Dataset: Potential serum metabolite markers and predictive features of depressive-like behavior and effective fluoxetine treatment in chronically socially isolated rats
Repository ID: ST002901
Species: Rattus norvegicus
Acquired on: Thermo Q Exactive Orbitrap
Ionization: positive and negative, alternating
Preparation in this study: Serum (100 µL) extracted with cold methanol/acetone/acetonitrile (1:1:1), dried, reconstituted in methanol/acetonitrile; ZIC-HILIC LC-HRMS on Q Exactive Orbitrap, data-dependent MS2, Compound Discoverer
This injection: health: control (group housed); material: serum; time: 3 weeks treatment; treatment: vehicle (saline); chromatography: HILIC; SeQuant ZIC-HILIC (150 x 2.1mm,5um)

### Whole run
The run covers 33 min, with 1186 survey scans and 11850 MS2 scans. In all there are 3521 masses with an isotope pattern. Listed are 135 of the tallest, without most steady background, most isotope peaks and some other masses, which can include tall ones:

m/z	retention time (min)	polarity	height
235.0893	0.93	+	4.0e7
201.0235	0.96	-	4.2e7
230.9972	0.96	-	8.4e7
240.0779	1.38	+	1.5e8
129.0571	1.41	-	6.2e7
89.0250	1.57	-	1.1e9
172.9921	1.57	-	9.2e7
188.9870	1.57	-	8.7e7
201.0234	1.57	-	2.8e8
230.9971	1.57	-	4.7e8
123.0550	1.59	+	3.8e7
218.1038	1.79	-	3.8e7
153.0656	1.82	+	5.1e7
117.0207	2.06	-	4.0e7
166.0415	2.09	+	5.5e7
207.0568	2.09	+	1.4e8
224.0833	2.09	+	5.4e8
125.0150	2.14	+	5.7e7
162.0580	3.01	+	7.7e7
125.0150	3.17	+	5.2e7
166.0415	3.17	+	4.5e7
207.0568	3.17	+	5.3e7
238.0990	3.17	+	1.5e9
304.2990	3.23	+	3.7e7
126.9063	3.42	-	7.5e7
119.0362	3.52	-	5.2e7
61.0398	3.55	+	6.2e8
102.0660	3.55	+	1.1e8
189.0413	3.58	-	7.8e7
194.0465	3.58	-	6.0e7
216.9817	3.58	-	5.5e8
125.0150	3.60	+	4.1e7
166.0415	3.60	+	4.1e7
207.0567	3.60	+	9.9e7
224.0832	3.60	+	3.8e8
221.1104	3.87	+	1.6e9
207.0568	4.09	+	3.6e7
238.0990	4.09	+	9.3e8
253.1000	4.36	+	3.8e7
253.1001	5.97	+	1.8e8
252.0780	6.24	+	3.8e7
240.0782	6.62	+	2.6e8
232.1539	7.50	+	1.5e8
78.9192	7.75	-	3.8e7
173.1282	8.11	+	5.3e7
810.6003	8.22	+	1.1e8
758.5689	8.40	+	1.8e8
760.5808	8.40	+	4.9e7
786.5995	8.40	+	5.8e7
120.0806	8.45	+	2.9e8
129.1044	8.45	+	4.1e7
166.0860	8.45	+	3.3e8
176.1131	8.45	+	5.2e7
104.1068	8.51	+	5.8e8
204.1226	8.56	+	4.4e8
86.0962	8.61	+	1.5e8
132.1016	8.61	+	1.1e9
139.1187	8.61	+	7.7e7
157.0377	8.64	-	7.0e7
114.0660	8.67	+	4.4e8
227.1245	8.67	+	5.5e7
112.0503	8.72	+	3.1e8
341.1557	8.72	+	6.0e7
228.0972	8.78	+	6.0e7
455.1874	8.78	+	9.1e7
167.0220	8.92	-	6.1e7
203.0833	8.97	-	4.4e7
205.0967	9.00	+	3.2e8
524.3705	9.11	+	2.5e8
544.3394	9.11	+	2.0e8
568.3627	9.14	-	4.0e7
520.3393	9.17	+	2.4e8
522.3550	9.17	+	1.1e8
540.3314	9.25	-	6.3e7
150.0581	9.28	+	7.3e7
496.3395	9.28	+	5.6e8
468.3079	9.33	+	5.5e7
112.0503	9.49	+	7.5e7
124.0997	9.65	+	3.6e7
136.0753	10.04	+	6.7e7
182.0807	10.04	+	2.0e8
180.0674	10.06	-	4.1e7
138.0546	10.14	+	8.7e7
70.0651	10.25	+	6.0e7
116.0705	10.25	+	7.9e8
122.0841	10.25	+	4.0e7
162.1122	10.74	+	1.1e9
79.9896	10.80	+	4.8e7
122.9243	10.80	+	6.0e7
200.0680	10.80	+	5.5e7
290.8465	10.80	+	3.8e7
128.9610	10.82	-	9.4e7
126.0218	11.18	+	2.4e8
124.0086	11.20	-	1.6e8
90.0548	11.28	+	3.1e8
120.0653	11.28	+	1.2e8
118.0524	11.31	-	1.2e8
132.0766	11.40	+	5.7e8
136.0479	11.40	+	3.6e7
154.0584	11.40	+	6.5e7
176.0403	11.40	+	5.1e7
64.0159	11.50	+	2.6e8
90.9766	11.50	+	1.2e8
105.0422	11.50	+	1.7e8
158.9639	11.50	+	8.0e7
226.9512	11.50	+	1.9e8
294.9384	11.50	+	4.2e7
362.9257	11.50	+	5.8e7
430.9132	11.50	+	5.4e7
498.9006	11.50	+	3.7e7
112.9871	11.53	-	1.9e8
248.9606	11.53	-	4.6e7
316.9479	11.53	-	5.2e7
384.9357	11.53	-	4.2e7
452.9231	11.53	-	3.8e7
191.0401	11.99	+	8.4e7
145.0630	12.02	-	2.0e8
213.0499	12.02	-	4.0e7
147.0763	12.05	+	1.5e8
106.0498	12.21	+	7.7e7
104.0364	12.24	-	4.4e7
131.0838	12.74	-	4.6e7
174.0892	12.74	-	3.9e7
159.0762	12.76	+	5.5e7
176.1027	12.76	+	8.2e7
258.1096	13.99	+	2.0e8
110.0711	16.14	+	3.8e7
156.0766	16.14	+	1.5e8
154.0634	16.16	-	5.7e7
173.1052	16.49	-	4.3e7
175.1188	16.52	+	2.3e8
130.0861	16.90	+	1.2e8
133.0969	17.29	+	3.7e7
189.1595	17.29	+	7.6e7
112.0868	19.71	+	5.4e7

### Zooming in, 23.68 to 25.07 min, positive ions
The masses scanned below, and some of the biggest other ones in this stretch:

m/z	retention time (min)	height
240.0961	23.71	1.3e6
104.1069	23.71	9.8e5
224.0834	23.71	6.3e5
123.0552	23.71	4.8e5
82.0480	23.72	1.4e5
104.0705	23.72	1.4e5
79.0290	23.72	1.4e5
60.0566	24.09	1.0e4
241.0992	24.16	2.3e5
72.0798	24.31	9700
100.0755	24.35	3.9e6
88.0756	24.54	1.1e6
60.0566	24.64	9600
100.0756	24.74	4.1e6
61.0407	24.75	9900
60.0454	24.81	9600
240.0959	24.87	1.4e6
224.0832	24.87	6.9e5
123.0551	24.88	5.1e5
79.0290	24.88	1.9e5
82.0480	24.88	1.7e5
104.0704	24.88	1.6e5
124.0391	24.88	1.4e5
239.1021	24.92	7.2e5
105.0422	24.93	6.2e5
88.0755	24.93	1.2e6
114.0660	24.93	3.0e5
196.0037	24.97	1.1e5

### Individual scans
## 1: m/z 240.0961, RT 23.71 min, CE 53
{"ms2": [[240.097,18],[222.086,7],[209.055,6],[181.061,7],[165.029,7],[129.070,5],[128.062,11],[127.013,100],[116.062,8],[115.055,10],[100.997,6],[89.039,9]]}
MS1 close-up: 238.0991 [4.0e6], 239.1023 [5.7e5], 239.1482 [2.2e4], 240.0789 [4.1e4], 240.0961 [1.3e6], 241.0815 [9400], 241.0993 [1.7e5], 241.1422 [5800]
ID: The ion is C13H17ClNO+. The selected precursor is its M+2 isotope peak.

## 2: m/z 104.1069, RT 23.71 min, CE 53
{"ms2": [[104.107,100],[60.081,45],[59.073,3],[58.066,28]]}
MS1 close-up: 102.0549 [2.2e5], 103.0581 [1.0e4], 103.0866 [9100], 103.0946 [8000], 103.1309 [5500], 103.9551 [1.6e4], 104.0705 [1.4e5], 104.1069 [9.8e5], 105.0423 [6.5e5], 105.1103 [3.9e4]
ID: Tentatively Choline, C[N+](C)(C)CCO (C5H14NO, [M]+). Likely class: Organonitrogen compounds.
Peak assignments:
104.107 C5H14NO+ (precursor)
60.081 C3H10N+ loss of C2H4O
58.066 C3H8N+ loss of C2H6O
Structure candidates for C5H14NO [M]+, most likely first:
Choline, C[N+](C)(C)CCO: 0.67
not listed: 0.33

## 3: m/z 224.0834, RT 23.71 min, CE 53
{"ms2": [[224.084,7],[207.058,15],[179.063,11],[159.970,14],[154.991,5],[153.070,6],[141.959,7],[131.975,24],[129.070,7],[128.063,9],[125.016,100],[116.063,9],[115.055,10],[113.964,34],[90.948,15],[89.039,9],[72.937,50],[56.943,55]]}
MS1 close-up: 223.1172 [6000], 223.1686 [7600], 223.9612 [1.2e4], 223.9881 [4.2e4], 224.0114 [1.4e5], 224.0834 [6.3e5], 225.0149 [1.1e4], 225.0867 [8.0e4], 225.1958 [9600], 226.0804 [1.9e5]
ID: The ion is C12H15ClNO+. Some main peaks are unassigned, so the spectrum may be mixed.

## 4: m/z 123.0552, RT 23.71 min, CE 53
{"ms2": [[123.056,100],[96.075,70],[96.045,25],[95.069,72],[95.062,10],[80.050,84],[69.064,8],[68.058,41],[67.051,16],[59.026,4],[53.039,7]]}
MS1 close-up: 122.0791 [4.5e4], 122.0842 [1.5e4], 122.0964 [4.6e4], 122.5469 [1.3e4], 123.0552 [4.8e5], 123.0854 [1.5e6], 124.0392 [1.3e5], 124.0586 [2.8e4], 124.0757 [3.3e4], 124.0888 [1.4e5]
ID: Best structure, with high confidence: Nicotinamide, NC(=O)c1cccnc1 (C6H6N2O, [M+H]+). The spectrum may be mixed.

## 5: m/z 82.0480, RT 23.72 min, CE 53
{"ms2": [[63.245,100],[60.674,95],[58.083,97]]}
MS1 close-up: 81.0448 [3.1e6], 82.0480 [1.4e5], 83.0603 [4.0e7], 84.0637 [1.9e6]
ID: Ion formula probably C4H5N2+. The selected precursor is its M+1 isotope peak.

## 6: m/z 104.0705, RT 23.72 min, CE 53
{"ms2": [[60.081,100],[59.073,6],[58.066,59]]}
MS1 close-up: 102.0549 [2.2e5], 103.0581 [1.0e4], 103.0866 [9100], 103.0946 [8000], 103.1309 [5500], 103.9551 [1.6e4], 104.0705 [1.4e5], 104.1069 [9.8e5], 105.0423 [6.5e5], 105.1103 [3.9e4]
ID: Ion C4H10NO2+, likely [M+H]+ of C4H9NO2; structure open. The spectrum may be mixed.
Peak assignments:
60.081 C3H10N+ loss of CO2
58.066 C3H8N+ loss of CH2O2

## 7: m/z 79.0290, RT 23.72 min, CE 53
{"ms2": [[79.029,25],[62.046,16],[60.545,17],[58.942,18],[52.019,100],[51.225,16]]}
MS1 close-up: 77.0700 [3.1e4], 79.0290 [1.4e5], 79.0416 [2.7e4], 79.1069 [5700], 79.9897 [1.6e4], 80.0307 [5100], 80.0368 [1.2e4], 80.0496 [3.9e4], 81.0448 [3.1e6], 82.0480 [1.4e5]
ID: Ion C4H3N2+, likely [M+H]+ of C4H2N2; structure open.
Peak assignments:
79.029 C4H3N2+ (precursor)
52.019 C3H2N+ loss of HCN
Structure candidates for C4H2N2 [M+H]+, most likely first:
fumaronitrile, N#CC=CC#N: 0.12
2,6-diazabicyclo[2.2.0]hexa-1(6),2,4-triene, c1nc2ncc1-2: 0.03
not listed: 0.85

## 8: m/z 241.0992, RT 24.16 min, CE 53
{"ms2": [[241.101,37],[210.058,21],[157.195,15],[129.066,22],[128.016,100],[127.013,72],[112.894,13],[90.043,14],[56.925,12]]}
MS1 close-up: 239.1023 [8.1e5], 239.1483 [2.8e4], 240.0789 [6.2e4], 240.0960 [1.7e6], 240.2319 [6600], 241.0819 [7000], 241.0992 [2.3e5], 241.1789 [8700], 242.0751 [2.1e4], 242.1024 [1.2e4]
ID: Precursor loses CH5N to 210.058.

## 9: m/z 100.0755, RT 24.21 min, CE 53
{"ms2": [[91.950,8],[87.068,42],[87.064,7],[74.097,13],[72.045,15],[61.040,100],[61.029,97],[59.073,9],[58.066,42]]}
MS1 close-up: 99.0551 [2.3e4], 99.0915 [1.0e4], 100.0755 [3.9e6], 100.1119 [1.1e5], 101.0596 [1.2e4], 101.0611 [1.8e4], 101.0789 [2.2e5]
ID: The ion is C5H10NO+. Some main peaks are unassigned, so the spectrum may be mixed.

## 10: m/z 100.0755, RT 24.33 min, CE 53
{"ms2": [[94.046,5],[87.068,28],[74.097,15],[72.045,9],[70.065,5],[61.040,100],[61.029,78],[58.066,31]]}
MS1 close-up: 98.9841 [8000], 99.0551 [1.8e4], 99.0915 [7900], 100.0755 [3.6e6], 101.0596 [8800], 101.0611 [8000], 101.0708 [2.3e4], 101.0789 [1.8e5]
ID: The ion is C5H10NO+. Some main peaks are unassigned, so the spectrum may be mixed.

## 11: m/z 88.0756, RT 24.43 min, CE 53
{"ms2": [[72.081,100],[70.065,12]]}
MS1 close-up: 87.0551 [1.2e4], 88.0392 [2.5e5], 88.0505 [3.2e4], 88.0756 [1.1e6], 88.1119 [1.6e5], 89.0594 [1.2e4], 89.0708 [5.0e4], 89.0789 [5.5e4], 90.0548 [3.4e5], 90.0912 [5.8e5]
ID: Ion C4H10NO+, likely [M+H]+ of C4H9NO; structure open.

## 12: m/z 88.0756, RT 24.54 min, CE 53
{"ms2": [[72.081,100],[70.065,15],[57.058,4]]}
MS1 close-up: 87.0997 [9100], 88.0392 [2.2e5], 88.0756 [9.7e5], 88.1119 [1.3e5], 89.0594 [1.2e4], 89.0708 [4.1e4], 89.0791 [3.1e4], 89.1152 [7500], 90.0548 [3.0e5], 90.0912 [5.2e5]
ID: Ion C4H10NO+, likely [M+H]+ of C4H9NO; structure open.

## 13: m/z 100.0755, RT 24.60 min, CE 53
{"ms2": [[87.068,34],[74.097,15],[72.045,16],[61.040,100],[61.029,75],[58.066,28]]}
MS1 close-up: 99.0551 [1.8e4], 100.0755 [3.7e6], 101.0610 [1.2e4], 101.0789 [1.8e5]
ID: The ion is C5H10NO+. Some main peaks are unassigned, so the spectrum may be mixed.

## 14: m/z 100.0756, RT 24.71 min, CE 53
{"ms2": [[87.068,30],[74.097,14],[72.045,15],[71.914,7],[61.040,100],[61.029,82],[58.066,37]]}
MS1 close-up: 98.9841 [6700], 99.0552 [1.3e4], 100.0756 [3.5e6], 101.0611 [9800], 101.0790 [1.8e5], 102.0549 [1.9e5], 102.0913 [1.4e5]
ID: The ion is C5H10NO+. Some main peaks are unassigned, so the spectrum may be mixed.

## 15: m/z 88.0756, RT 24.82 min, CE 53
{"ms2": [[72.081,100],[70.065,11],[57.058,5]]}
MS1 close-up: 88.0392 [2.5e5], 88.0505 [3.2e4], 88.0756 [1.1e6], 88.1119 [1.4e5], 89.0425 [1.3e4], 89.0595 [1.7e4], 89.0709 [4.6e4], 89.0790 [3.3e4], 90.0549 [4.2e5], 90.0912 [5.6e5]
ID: Ion C4H10NO+, likely [M+H]+ of C4H9NO; structure open.

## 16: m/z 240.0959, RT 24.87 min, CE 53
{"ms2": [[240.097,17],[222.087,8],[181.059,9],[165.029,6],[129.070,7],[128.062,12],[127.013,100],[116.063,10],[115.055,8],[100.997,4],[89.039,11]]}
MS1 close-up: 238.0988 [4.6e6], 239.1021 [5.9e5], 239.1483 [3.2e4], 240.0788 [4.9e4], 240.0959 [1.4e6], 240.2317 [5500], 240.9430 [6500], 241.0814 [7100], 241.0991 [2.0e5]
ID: The ion is C13H17ClNO+. The selected precursor is its M+2 isotope peak.

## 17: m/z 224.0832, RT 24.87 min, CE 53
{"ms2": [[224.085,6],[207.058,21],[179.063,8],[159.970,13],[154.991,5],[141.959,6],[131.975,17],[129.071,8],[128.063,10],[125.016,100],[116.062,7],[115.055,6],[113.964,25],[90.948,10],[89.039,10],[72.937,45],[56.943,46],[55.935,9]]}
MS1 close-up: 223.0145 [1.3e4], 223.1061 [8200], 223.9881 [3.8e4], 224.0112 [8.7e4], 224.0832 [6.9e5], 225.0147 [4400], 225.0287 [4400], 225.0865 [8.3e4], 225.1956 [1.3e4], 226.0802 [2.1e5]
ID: The ion is C12H15ClNO+. Some main peaks are unassigned, so the spectrum may be mixed.

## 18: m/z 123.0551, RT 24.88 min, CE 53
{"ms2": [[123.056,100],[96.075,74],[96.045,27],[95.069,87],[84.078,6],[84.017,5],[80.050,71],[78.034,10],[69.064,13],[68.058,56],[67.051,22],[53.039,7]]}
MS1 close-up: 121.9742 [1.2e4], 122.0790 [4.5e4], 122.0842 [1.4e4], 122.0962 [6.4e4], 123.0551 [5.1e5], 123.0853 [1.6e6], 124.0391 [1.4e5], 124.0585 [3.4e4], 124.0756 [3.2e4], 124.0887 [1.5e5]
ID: The ion is C6H7N2O+. The spectrum may be mixed.

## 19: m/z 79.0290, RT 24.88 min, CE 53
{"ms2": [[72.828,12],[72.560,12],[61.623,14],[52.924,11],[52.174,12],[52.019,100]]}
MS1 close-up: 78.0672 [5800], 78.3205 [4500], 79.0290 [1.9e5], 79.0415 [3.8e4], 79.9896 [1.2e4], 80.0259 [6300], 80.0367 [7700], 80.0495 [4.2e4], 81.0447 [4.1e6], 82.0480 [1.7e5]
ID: Ion C4H3N2+, likely [M+H]+ of C4H2N2; structure open. A better scan would help confirm this.
Peak assignments:
52.019 C3H2N+ loss of HCN

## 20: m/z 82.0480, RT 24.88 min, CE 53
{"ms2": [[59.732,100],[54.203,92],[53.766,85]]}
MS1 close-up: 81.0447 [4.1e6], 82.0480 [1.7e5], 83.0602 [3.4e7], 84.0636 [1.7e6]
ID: The ion is C4H5N2+. The selected precursor is its M+1 isotope peak.

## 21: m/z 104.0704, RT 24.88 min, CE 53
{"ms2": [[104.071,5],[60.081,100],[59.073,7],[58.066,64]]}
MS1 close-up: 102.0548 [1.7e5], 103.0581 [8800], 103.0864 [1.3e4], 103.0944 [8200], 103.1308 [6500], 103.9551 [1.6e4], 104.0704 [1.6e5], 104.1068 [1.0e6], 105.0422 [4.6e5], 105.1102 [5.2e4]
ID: Ion C4H10NO2+, likely [M+H]+ of C4H9NO2; structure open. The spectrum may be mixed.
Peak assignments:
104.071 C4H10NO2+ (precursor)
60.081 C3H10N+ loss of CO2
58.066 C3H8N+ loss of CH2O2

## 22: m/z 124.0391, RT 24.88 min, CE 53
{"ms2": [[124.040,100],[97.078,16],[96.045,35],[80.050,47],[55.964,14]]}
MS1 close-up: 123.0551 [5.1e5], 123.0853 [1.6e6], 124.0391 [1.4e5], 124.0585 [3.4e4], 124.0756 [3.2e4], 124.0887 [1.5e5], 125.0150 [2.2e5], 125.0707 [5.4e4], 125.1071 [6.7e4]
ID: Likely nicotinic acid, O=C(O)c1cccnc1 or a close isomer (C6H5NO2, [M+H]+). Likely class: Pyridines and derivatives. The spectrum may be mixed.
Peak assignments:
124.040 C6H6NO2+ (precursor)
96.045 C5H6NO+ loss of CO
80.050 C5H6N+ loss of CO2
Structure candidates for C6H5NO2 [M+H]+, most likely first:
nicotinic acid, O=C(O)c1cccnc1: 0.48
Isonicotinic acid, O=C(O)c1ccncc1: 0.18
3,4-didehydro-1,2-dihydropyridine-6-carboxylic acid, O=C(O)C1=CC#CCN1: 0.03
not listed: 0.31

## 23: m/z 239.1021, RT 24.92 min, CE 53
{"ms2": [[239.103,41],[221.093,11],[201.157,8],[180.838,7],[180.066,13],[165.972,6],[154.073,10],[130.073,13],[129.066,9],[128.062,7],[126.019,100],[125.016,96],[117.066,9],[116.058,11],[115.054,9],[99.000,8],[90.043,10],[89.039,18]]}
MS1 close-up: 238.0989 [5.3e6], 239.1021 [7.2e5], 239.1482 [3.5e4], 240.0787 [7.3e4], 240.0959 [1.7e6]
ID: The ion is C13H17ClNO+. The selected precursor is its M+1 isotope peak.

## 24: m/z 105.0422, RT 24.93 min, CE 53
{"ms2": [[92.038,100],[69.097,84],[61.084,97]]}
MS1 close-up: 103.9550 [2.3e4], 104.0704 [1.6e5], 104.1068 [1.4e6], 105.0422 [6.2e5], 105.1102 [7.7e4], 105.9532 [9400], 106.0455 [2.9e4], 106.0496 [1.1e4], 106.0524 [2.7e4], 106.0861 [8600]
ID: The ion is C4H6N2Na+. Another ion of the same compound would help confirm this.

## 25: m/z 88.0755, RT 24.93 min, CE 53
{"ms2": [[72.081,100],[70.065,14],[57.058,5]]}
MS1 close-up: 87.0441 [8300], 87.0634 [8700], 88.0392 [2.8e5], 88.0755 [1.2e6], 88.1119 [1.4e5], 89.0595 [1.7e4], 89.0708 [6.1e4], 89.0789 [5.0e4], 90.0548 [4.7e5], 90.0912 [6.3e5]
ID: Ion C4H10NO+, likely [M+H]+ of C4H9NO; structure open.

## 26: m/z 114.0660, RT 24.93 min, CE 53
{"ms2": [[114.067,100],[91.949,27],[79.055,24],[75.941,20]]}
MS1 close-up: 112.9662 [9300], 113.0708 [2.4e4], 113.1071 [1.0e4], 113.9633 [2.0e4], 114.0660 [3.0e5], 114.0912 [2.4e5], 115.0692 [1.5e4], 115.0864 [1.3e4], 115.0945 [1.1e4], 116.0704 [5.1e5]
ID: Ion formula probably C4H8N3O+. A better scan would help confirm this. The spectrum may be mixed.

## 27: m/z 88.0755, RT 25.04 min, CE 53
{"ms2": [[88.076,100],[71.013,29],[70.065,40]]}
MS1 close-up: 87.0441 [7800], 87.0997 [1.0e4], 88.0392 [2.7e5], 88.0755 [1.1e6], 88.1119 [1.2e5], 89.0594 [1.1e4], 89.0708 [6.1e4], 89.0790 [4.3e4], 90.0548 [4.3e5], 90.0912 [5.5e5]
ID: Ion C4H10NO+, likely [M+H]+ of C4H9NO; structure open.
Peak assignments:
88.076 C4H10NO+ (precursor)
70.065 C4H8N+ loss of H2O
Structure candidates for C4H9NO [M+H]+, most likely first:
2-(1-Aziridinyl)ethanol, OCCN1CC1: 0.26
1-aminocyclobutan-1-ol, NC1(O)CCC1: 0.06
1-(methylamino)prop-2-en-1-ol, C=CC(O)NC: 0.05
not listed: 0.63

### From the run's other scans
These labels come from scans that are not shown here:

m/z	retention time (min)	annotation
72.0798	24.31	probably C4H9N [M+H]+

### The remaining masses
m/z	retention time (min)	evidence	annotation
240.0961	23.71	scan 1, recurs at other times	perhaps an isotope peak of C13H17ClNO+ (perhaps background, or a peak's tail)
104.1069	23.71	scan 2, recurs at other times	tentatively Choline, C5H14NO [M]+ (perhaps background, or a peak's tail)
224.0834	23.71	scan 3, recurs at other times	probably C12H15ClNO+ (the spectrum may be mixed) (perhaps background, or a peak's tail)
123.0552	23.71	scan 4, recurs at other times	likely Nicotinamide, C6H6N2O [M+H]+ (the spectrum may be mixed) (perhaps background, or a peak's tail)
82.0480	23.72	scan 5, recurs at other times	perhaps an isotope peak of C4H5N2+ (perhaps background, or a peak's tail)
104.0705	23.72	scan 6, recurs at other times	probably C4H9NO2 [M+H]+ (the spectrum may be mixed) (perhaps background, or a peak's tail)
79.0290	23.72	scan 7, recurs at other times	probably C4H2N2 [M+H]+ (perhaps background, or a peak's tail)
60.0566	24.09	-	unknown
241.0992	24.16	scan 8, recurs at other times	unknown (perhaps background, or a peak's tail)
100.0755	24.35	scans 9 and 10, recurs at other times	probably C5H10NO+ (the spectrum may be mixed) (perhaps background, or a peak's tail)
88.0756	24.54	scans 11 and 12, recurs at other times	probably C4H9NO [M+H]+ (perhaps background, or a peak's tail)
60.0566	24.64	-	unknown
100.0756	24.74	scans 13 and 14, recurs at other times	probably C5H10NO+ (the spectrum may be mixed) (perhaps background, or a peak's tail)
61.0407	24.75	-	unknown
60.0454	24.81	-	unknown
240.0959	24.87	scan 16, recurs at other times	perhaps an isotope peak of C13H17ClNO+ (perhaps background, or a peak's tail)
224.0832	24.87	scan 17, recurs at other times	probably C12H15ClNO+ (the spectrum may be mixed) (perhaps background, or a peak's tail)
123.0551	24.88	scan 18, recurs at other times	probably C6H7N2O+ (the spectrum may be mixed) (perhaps background, or a peak's tail)
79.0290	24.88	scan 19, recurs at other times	probably C4H2N2 [M+H]+ (perhaps background, or a peak's tail)
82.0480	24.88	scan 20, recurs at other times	perhaps an isotope peak of C4H5N2+ (perhaps background, or a peak's tail)
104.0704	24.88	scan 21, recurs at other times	probably C4H9NO2 [M+H]+ (the spectrum may be mixed) (perhaps background, or a peak's tail)
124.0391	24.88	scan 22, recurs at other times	likely nicotinic acid or an isomer, C6H5NO2 [M+H]+ (the spectrum may be mixed) (perhaps background, or a peak's tail)
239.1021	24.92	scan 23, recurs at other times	perhaps an isotope peak of C13H17ClNO+ (perhaps background, or a peak's tail)
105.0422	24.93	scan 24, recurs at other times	probably C4H6N2Na+ (perhaps background, or a peak's tail)
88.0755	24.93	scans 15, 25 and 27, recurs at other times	probably C4H9NO [M+H]+ (perhaps background, or a peak's tail)
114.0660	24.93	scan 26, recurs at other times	tentatively C4H8N3O+ (the spectrum may be mixed) (perhaps background, or a peak's tail)
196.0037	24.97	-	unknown